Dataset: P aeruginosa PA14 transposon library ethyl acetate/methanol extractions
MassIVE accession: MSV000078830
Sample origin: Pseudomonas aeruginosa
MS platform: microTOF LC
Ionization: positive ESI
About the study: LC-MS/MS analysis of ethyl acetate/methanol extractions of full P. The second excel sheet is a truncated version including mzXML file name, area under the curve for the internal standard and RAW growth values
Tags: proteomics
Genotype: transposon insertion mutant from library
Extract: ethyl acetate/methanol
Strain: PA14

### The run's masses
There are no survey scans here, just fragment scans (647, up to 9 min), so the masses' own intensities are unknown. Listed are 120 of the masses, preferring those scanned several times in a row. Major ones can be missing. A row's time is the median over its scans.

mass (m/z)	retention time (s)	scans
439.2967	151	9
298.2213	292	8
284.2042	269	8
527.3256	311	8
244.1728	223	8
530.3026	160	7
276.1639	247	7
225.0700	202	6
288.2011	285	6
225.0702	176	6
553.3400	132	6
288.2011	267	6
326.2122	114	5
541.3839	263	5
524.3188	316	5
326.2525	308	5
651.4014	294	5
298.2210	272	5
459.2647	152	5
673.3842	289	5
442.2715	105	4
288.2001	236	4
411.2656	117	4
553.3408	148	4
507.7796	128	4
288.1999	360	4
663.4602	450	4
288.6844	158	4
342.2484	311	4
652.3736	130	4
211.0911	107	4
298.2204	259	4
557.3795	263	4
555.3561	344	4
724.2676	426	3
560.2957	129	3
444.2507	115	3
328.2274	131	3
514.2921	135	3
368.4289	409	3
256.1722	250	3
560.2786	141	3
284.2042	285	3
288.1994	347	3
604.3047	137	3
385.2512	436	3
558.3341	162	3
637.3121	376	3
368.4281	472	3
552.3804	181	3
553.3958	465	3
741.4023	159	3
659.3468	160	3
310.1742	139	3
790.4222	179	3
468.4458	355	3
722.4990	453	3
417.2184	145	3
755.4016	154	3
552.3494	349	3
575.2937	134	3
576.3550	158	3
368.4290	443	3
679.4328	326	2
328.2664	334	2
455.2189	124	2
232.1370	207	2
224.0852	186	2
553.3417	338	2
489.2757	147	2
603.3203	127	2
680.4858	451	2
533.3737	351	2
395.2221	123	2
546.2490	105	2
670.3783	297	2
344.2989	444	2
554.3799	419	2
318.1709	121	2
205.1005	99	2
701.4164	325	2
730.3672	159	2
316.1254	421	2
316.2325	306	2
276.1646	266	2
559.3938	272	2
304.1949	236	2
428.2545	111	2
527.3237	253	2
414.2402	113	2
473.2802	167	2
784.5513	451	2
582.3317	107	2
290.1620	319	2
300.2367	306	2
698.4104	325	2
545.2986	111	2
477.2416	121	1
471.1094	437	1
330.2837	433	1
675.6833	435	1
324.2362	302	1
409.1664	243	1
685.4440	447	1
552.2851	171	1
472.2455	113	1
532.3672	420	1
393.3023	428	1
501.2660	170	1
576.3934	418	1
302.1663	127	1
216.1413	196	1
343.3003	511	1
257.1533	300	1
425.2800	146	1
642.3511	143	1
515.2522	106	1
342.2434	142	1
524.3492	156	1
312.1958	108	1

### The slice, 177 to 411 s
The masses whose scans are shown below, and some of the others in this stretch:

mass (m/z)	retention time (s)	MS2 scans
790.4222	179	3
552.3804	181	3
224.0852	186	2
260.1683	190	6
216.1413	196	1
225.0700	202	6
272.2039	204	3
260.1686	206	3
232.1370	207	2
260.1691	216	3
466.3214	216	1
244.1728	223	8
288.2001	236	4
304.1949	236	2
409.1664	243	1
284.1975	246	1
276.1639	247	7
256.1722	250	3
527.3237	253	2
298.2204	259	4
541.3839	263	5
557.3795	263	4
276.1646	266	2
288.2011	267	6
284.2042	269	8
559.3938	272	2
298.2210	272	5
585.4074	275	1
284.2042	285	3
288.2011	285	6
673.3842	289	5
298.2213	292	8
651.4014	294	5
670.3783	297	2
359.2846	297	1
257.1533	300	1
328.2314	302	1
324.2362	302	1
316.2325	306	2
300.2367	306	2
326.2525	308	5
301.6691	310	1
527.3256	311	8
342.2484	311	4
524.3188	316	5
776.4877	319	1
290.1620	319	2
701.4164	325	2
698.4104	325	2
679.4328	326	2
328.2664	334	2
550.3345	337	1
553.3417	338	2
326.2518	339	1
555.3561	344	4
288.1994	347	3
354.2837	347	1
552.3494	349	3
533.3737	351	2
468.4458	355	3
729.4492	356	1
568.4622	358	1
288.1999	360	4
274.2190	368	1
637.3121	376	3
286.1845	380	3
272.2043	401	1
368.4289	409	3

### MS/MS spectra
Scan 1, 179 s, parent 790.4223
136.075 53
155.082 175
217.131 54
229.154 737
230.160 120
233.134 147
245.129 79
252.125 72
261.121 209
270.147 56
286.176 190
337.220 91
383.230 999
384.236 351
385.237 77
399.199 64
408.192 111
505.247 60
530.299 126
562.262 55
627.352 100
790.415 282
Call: Likely CCC(C)C(NC(=O)C1CCCN1C(=O)CNC(=O)C1CCCN1C(=O)C(Cc1ccccc1)NC(=O)C1CCCN1C(=O)C(N)Cc1ccc(O)cc1)C(=O)O or a close isomer (C41H55N7O9, [M+H]+).
Peaks:
790.415 C41H56N7O9+ (precursor)
245.129 C14H17N2O2+
229.154 C11H21N2O3+
217.131 C8H17N4O3+
155.082 C7H11N2O2+
136.075 C8H10NO+

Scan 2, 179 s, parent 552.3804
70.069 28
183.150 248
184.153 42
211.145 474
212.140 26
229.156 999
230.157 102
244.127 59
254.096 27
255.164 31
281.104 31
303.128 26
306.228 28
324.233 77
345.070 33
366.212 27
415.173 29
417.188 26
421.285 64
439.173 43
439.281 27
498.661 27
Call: Likely formula C28H49N5O6 ([M+H]+, ion C28H50N5O6+).
Structure candidates for C28H49N5O6 [M+H]+, most likely first:
CC(C)CC(N)C(=O)N1CCCC1C(=O)NC(CC(C)C)C(=O)N1CCCC1C(=O)NC(CC(C)C)C(=O)O (0.15)
CCC(C)C(N)C(=O)N1CCCC1C(=O)NC(C(=O)N1CCCC1C(=O)NC(C(=O)O)C(C)CC)C(C)CC (in silico) (0.03)
not listed (0.82)
Peaks:
211.145 C11H19N2O2+
183.150 C10H19N2O+

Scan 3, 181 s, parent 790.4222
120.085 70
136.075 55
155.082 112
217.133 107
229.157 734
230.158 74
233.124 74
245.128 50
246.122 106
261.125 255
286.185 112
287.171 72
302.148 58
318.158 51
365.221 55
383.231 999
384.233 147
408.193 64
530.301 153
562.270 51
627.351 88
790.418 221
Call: Likely formula C41H55N7O9 ([M+H]+, ion C41H56N7O9+). This scan alone may not settle the call.
Structure candidates for C41H55N7O9 [M+H]+, most likely first:
CCC(C)C(NC(=O)C1CCCN1C(=O)CNC(=O)C1CCCN1C(=O)C(Cc1ccccc1)NC(=O)C1CCCN1C(=O)C(N)Cc1ccc(O)cc1)C(=O)O (0.44)
not listed (0.56)
Peaks:
790.418 C41H56N7O9+ (precursor)
287.171 C12H23N4O4+
245.128 C14H17N2O2+
233.124 C8H17N4O4+
217.133 C13H17N2O+
155.082 C7H11N2O2+
136.075 C8H10NO+

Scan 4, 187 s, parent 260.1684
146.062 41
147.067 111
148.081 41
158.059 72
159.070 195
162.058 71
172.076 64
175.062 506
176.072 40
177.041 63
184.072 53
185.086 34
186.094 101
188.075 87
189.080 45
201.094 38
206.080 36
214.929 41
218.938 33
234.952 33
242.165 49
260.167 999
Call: Reads as calcium adduct ion (CaC15H26N+).

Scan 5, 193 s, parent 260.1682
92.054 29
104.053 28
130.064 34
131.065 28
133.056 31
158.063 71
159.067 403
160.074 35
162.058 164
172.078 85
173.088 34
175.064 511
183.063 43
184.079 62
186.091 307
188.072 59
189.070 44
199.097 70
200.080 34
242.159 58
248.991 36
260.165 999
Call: Reads as calcium adduct ion (CaC15H26N+).

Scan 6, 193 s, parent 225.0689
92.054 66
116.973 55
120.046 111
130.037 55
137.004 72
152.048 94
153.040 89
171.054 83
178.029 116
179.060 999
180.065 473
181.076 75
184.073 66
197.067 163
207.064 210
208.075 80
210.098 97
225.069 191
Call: [M+H]+ of C13H8N2O2, probably phenazine-1-carboxylic acid, O=C(O)c1cccc2nc3ccccc3nc12. This scan alone may not settle the call.
Structure candidates for C13H8N2O2 [M+H]+, most likely first:
phenazine-1-carboxylic acid, O=C(O)c1cccc2nc3ccccc3nc12 (0.81)
not listed (0.19)
Peaks:
181.076 C12H9N2+ loss of CO2
179.060 C12H7N2+ loss of CH2O2
171.054 C10H7N2O+ loss of C3H2O
152.048 C11H6N+ loss of C2H3NO2

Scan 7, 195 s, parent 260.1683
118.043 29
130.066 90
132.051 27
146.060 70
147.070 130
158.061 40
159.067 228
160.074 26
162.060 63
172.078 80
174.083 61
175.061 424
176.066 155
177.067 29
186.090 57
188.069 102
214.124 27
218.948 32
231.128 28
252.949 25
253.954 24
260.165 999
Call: Reads as calcium adduct ion (CaC15H26N+). This scan alone may not settle the call.

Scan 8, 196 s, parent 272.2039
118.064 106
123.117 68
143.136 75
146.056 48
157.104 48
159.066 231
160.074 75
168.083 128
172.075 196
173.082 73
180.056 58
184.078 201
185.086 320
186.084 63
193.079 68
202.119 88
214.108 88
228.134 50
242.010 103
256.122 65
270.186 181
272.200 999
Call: Best ion formula, uncertain: C18H26NO+. This scan alone may not settle the call.

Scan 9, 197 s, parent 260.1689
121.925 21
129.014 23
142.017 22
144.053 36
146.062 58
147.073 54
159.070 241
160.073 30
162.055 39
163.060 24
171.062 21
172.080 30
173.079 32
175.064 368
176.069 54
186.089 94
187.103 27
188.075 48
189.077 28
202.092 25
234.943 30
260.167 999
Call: Reads as calcium adduct ion (CaC15H26N+).

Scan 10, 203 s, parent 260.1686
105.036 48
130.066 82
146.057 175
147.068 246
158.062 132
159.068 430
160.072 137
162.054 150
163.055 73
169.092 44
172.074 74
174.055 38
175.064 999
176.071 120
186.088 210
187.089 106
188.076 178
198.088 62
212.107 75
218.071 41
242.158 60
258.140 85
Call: Reads as calcium adduct ion (CaC15H26N+).

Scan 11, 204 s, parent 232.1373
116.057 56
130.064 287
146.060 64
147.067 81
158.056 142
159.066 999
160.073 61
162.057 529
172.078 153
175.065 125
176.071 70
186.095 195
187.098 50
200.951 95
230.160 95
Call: Likely formula C14H17NO2 ([M+H]+, ion C14H18NO2+). Class: Quinolines and derivatives.
Peaks:
176.071 C10H10NO2+ loss of C4H8
162.057 C9H8NO2+ loss of C5H10
146.060 C9H8NO+ loss of C5H10O
130.064 C9H8N+

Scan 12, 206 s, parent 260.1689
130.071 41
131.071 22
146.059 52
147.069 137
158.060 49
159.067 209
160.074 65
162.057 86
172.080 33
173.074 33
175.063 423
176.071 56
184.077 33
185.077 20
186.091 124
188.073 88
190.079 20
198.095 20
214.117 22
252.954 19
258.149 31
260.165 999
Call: Reads as calcium adduct ion (CaC15H26N+).

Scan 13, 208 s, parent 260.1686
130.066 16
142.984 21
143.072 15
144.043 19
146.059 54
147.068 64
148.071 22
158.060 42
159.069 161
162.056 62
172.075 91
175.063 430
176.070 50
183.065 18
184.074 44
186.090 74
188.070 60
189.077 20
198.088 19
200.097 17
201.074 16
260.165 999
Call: Reads as calcium adduct ion (CaC15H26N+).

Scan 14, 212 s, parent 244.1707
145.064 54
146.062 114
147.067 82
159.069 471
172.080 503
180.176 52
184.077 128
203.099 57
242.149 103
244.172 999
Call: [M+H]+ of C16H21NO, probably HHQ, CCCCCCCc1cc(=O)c2ccccc2[nH]1.

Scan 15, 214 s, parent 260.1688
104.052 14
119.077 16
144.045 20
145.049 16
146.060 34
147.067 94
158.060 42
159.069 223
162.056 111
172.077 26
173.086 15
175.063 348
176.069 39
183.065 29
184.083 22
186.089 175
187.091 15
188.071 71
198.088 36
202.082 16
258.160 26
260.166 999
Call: Reads as calcium adduct ion (CaC15H26N+).

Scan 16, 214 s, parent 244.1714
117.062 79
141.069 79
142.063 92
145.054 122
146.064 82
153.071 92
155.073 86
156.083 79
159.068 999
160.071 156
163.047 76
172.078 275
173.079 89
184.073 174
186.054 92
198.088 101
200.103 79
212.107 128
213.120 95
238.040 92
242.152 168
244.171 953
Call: Likely formula C16H21NO ([M+H]+, ion C16H22NO+).
Peaks:
244.171 C16H22NO+ (precursor)
172.078 C11H10NO+ loss of C5H12
141.069 C11H9+

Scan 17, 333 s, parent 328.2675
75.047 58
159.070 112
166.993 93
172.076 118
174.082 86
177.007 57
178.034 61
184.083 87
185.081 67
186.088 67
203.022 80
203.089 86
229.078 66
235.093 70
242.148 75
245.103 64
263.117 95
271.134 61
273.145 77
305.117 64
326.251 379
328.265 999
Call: Best ion formula, uncertain: C22H34NO+. This scan alone may not settle the call.

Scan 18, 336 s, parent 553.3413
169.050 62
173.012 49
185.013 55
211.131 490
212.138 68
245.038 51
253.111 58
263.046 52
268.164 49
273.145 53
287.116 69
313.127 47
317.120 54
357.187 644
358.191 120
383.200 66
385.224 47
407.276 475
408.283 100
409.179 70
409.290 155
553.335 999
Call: Likely formula C28H50O9 ([M+Na]+, ion C28H50NaO9+). This scan alone may not settle the call.
Structure candidates for C28H50O9 [M+Na]+, most likely first:
CCCCCCC=CCC(CC(=O)OC(CCCCCCC)CC(=O)O)OC1OC(C)C(O)C(O)C1O (0.15)
CCCCCCCC=CC(CC(=O)O)OC(=O)CC(CCCCCCC)OC1OC(C)C(O)C(O)C1O (in silico) (0.05)
not listed (0.80)
Peaks:
553.335 C28H50NaO9+ (precursor)
409.179 C19H30NaO8+
407.276 C22H40NaO5+
383.200 C18H32NaO7+
273.145 C15H22NaO3+
169.050 C8H9O4+

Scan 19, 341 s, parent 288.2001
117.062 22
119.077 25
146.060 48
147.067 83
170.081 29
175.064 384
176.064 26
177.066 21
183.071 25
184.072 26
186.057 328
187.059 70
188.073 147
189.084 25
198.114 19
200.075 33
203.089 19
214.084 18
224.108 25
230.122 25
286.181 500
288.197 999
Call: Reads as calcium adduct ion (CaC17H30N+).

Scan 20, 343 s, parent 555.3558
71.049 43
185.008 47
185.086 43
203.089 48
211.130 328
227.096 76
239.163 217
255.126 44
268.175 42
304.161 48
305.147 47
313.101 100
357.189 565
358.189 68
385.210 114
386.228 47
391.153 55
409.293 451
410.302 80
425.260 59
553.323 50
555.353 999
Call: [M+Na]+ of C28H52O9; a weak lead is CCCCCCCCCC(CC(=O)O)OC(=O)CC(CCCCCCC)OC1OC(C)C(O)C(O)C1O or something close to it. Class: Fatty Acyls. This scan alone may not settle the call.
Structure candidates for C28H52O9 [M+Na]+, most likely first:
CCCCCCCCCC(CC(=O)O)OC(=O)CC(CCCCCCC)OC1OC(C)C(O)C(O)C1O (0.36)
CCCCCCCCCC(CC(=O)OC(CCCCCCC)CC(=O)O)OC1OC(C)C(O)C(O)C1O (0.09)
not listed (0.55)
Peaks:
555.353 C28H52NaO9+ (precursor)
409.293 C22H42NaO5+
255.126 C13H19O5+
71.049 C4H7O+

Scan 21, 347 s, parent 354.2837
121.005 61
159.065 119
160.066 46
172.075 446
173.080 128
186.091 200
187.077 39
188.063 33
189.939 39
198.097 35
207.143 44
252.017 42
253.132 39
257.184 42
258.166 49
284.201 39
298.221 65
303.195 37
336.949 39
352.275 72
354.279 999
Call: Best ion formula, uncertain: C24H36NO+. This scan alone may not settle the call.
Peaks:
284.201 C19H26NO+ loss of C5H10
186.091 C12H12NO+
172.075 C11H10NO+

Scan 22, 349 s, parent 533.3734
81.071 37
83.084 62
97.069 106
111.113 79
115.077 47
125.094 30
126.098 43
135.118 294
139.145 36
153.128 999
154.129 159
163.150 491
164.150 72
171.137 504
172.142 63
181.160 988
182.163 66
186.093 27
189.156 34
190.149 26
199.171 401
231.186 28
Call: [M+H]+ of C28H52O9; a weak lead is CCCCCCCCCC(CC(=O)OC(CCCCCCC)CC(=O)O)OC1OC(C)C(O)C(O)C1O or something close to it. Class: Fatty Acyls.
Structure candidates for C28H52O9 [M+H]+, most likely first:
CCCCCCCCCC(CC(=O)OC(CCCCCCC)CC(=O)O)OC1OC(C)C(O)C(O)C1O (0.26)
CCCCCCCCCC(CC(=O)O)OC(=O)CC(CCCCCCC)OC1OC(C)C(O)C(O)C1O (0.18)
not listed (0.56)
Peaks:
199.171 C12H23O2+
181.160 C12H21O+
171.137 C10H19O2+
163.150 C12H19+
153.128 C10H17O+
135.118 C10H15+
83.084 C6H11+

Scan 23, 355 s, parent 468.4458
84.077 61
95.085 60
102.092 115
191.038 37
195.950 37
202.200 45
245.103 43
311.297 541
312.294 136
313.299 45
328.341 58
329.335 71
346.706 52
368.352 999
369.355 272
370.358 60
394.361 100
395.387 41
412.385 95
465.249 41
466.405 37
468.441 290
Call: [M+H]+ of C29H57NO3; a weak lead is CCCCCCCCCCCCCCCCCC(=O)OCCN1C(C)(C)CC(O)CC1(C)C or something close to it. Class: Fatty Acyls. This scan alone may not settle the call.
Peaks:
468.441 C29H58NO3+ (precursor)
395.387 C26H51O2+ loss of C3H7NO
368.352 C23H46NO2+
311.297 C20H39O2+
102.092 C5H12NO+
95.085 C7H11+

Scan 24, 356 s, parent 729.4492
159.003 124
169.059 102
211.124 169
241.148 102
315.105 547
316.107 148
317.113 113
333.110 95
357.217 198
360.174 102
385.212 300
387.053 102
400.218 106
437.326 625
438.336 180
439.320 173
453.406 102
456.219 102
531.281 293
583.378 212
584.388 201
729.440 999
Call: Best ion formula, uncertain: C36H66NaO13+. This scan alone may not settle the call.
Structure candidates for C36H66O13 [M+Na]+, most likely first:
CCCCCCCCCCCC(CC(=O)OC(CCCCCCC)CC(=O)O)OC1OC(C)C(O)C(O)C1OC1OC(C)C(O)C(O)C1O (in silico) (0.12)
not listed (0.88)
Peaks:
729.440 C36H66NaO13+ (precursor)
583.378 C30H56NaO9+
453.406 C30H54NaO+

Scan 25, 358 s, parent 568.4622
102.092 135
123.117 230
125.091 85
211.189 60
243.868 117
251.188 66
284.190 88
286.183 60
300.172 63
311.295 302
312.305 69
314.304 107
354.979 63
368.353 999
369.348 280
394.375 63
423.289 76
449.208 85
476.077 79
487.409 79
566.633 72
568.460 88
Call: Best ion formula, uncertain: C33H62NO6+. This scan alone may not settle the call.
Structure candidates for C33H61NO6 [M+H]+, most likely first:
CCCCCCCCCCCCCCCCCC(=O)OCCN1C(C)(C)CC(OC(=O)CCC(=O)O)CC1(C)C (in silico) (0.14)
not listed (0.86)
Peaks:
568.460 C33H62NO6+ (precursor)
487.409 C32H55O3+
368.353 C23H46NO2+
314.304 C19H40NO2+
311.295 C20H39O2+
286.183 C18H24NO2+
123.117 C9H15+
102.092 C5H12NO+

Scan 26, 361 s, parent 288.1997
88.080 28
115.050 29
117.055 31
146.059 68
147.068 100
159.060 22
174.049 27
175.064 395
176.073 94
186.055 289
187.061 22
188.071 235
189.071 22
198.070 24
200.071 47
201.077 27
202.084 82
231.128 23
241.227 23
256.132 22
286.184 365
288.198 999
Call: Reads as calcium adduct ion (CaC17H30N+).

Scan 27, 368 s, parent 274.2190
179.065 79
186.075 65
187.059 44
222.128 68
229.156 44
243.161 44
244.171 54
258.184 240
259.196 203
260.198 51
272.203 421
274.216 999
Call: Best ion formula, uncertain: C18H28NO+.

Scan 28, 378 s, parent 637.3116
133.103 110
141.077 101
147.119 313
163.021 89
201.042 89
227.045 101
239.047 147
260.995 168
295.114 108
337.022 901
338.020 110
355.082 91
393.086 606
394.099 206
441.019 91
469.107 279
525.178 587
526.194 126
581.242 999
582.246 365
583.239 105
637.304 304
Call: Tentatively CC(C)(C)c1ccc(OP2(=O)OCC3(CO2)COP(=O)(Oc2ccc(C(C)(C)C)cc2C(C)(C)C)OC3)c(C(C)(C)C)c1 (C33H50O8P2, [M+H]+). This scan alone may not settle the call.
Structure candidates for C33H50O8P2 [M+H]+, most likely first:
CC(C)(C)c1ccc(OP2(=O)OCC3(CO2)COP(=O)(Oc2ccc(C(C)(C)C)cc2C(C)(C)C)OC3)c(C(C)(C)C)c1 (0.57)
not listed (0.43)
Peaks:
637.304 C33H51O8P2+ (precursor)
581.242 C29H43O8P2+ loss of C4H8
525.178 C25H35O8P2+
393.086 C15H23O8P2+
295.114 C22H15O+
227.045 C10H12O4P+
201.042 C5H15O4P2+
133.103 C10H13+

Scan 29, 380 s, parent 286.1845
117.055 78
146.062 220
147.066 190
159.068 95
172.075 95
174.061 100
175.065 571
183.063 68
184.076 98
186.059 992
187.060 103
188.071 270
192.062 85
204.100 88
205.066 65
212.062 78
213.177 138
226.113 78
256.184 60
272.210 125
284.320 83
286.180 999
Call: Reads as calcium adduct ion (CaC17H28N+).

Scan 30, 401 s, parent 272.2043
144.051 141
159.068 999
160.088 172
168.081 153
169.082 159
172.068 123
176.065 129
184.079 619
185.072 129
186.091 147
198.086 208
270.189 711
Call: Best ion formula, uncertain: C18H26NO+. This scan alone may not settle the call.

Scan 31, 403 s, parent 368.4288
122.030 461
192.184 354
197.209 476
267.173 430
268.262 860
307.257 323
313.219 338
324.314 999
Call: Best ion formula, uncertain: C25H54N+. This scan alone may not settle the call.

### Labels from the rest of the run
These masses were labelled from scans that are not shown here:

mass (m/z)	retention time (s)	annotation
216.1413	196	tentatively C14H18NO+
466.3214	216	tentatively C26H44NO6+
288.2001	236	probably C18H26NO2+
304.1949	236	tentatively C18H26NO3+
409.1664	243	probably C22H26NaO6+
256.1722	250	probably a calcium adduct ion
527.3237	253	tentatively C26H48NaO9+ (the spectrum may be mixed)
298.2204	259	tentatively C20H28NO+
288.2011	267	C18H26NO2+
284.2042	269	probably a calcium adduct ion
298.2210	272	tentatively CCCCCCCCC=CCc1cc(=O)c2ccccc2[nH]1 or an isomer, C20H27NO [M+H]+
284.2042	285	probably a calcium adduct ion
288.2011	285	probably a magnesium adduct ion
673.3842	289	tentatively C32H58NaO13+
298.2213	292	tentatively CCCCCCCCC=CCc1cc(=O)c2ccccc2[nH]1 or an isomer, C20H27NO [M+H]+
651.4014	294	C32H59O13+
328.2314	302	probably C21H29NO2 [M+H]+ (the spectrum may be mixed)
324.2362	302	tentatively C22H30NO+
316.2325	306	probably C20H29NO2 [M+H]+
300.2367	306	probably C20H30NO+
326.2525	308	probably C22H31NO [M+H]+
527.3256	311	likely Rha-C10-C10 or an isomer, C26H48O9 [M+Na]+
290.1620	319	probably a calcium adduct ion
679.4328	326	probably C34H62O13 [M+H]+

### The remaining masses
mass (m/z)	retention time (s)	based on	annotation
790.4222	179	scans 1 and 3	likely CCC(C)C(NC(=O)C1CCCN1C(=O)CNC(=O)C1CCCN1C(=O)C(Cc1ccccc1)NC(=O)C1CCCN1C(=O)C(N)Cc1ccc(O)cc1)C(=O)O or an isomer, C41H55N7O9 [M+H]+
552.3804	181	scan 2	probably C28H49N5O6 [M+H]+
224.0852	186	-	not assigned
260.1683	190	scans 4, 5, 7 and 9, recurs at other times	probably a calcium adduct ion (perhaps background, or a peak's tail)
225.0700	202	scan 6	likely phenazine-1-carboxylic acid, C13H8N2O2 [M+H]+
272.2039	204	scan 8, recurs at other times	tentatively C18H26NO+ (perhaps background, or a peak's tail)
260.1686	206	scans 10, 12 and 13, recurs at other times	probably a calcium adduct ion (perhaps background, or a peak's tail)
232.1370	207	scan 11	probably C14H17NO2 [M+H]+
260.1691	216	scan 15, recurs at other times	probably a calcium adduct ion (perhaps background, or a peak's tail)
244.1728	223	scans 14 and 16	likely HHQ, C16H21NO [M+H]+
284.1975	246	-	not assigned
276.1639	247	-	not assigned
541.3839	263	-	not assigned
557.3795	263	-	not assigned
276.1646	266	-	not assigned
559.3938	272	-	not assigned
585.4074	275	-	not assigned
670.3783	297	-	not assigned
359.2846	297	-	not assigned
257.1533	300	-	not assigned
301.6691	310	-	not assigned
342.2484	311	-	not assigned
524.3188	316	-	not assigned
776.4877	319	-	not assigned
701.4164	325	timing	probably [M+Na]+ of the molecule that gives 679.4328 (C34H62O13)
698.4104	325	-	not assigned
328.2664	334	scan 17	tentatively C22H34NO+
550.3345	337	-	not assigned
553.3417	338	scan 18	probably C28H50O9 [M+Na]+
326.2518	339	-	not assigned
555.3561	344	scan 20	tentatively CCCCCCCCCC(CC(=O)O)OC(=O)CC(CCCCCCC)OC1OC(C)C(O)C(O)C1O or an isomer, C28H52O9 [M+Na]+
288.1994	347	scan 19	probably a calcium adduct ion
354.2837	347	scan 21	tentatively C24H36NO+
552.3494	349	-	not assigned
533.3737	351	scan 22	tentatively CCCCCCCCCC(CC(=O)OC(CCCCCCC)CC(=O)O)OC1OC(C)C(O)C(O)C1O or an isomer, C28H52O9 [M+H]+
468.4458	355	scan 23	tentatively CCCCCCCCCCCCCCCCCC(=O)OCCN1C(C)(C)CC(O)CC1(C)C or an isomer, C29H57NO3 [M+H]+, usually a lab contaminant
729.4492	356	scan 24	tentatively C36H66NaO13+
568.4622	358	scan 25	tentatively C33H62NO6+
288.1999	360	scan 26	probably a calcium adduct ion
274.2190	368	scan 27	tentatively C18H28NO+
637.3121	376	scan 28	tentatively CC(C)(C)c1ccc(OP2(=O)OCC3(CO2)COP(=O)(Oc2ccc(C(C)(C)C)cc2C(C)(C)C)OC3)c(C(C)(C)C)c1, C33H50O8P2 [M+H]+, usually a lab contaminant
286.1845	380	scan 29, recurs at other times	probably a calcium adduct ion (perhaps background, or a peak's tail)
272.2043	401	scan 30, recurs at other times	tentatively C18H26NO+ (perhaps background, or a peak's tail)
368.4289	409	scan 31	tentatively C25H54N+

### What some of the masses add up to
- At 326 s, 2 masses probably come from one molecule, C34H62O13: 679.4328 [M+H]+ and 701.4164 [M+Na]+.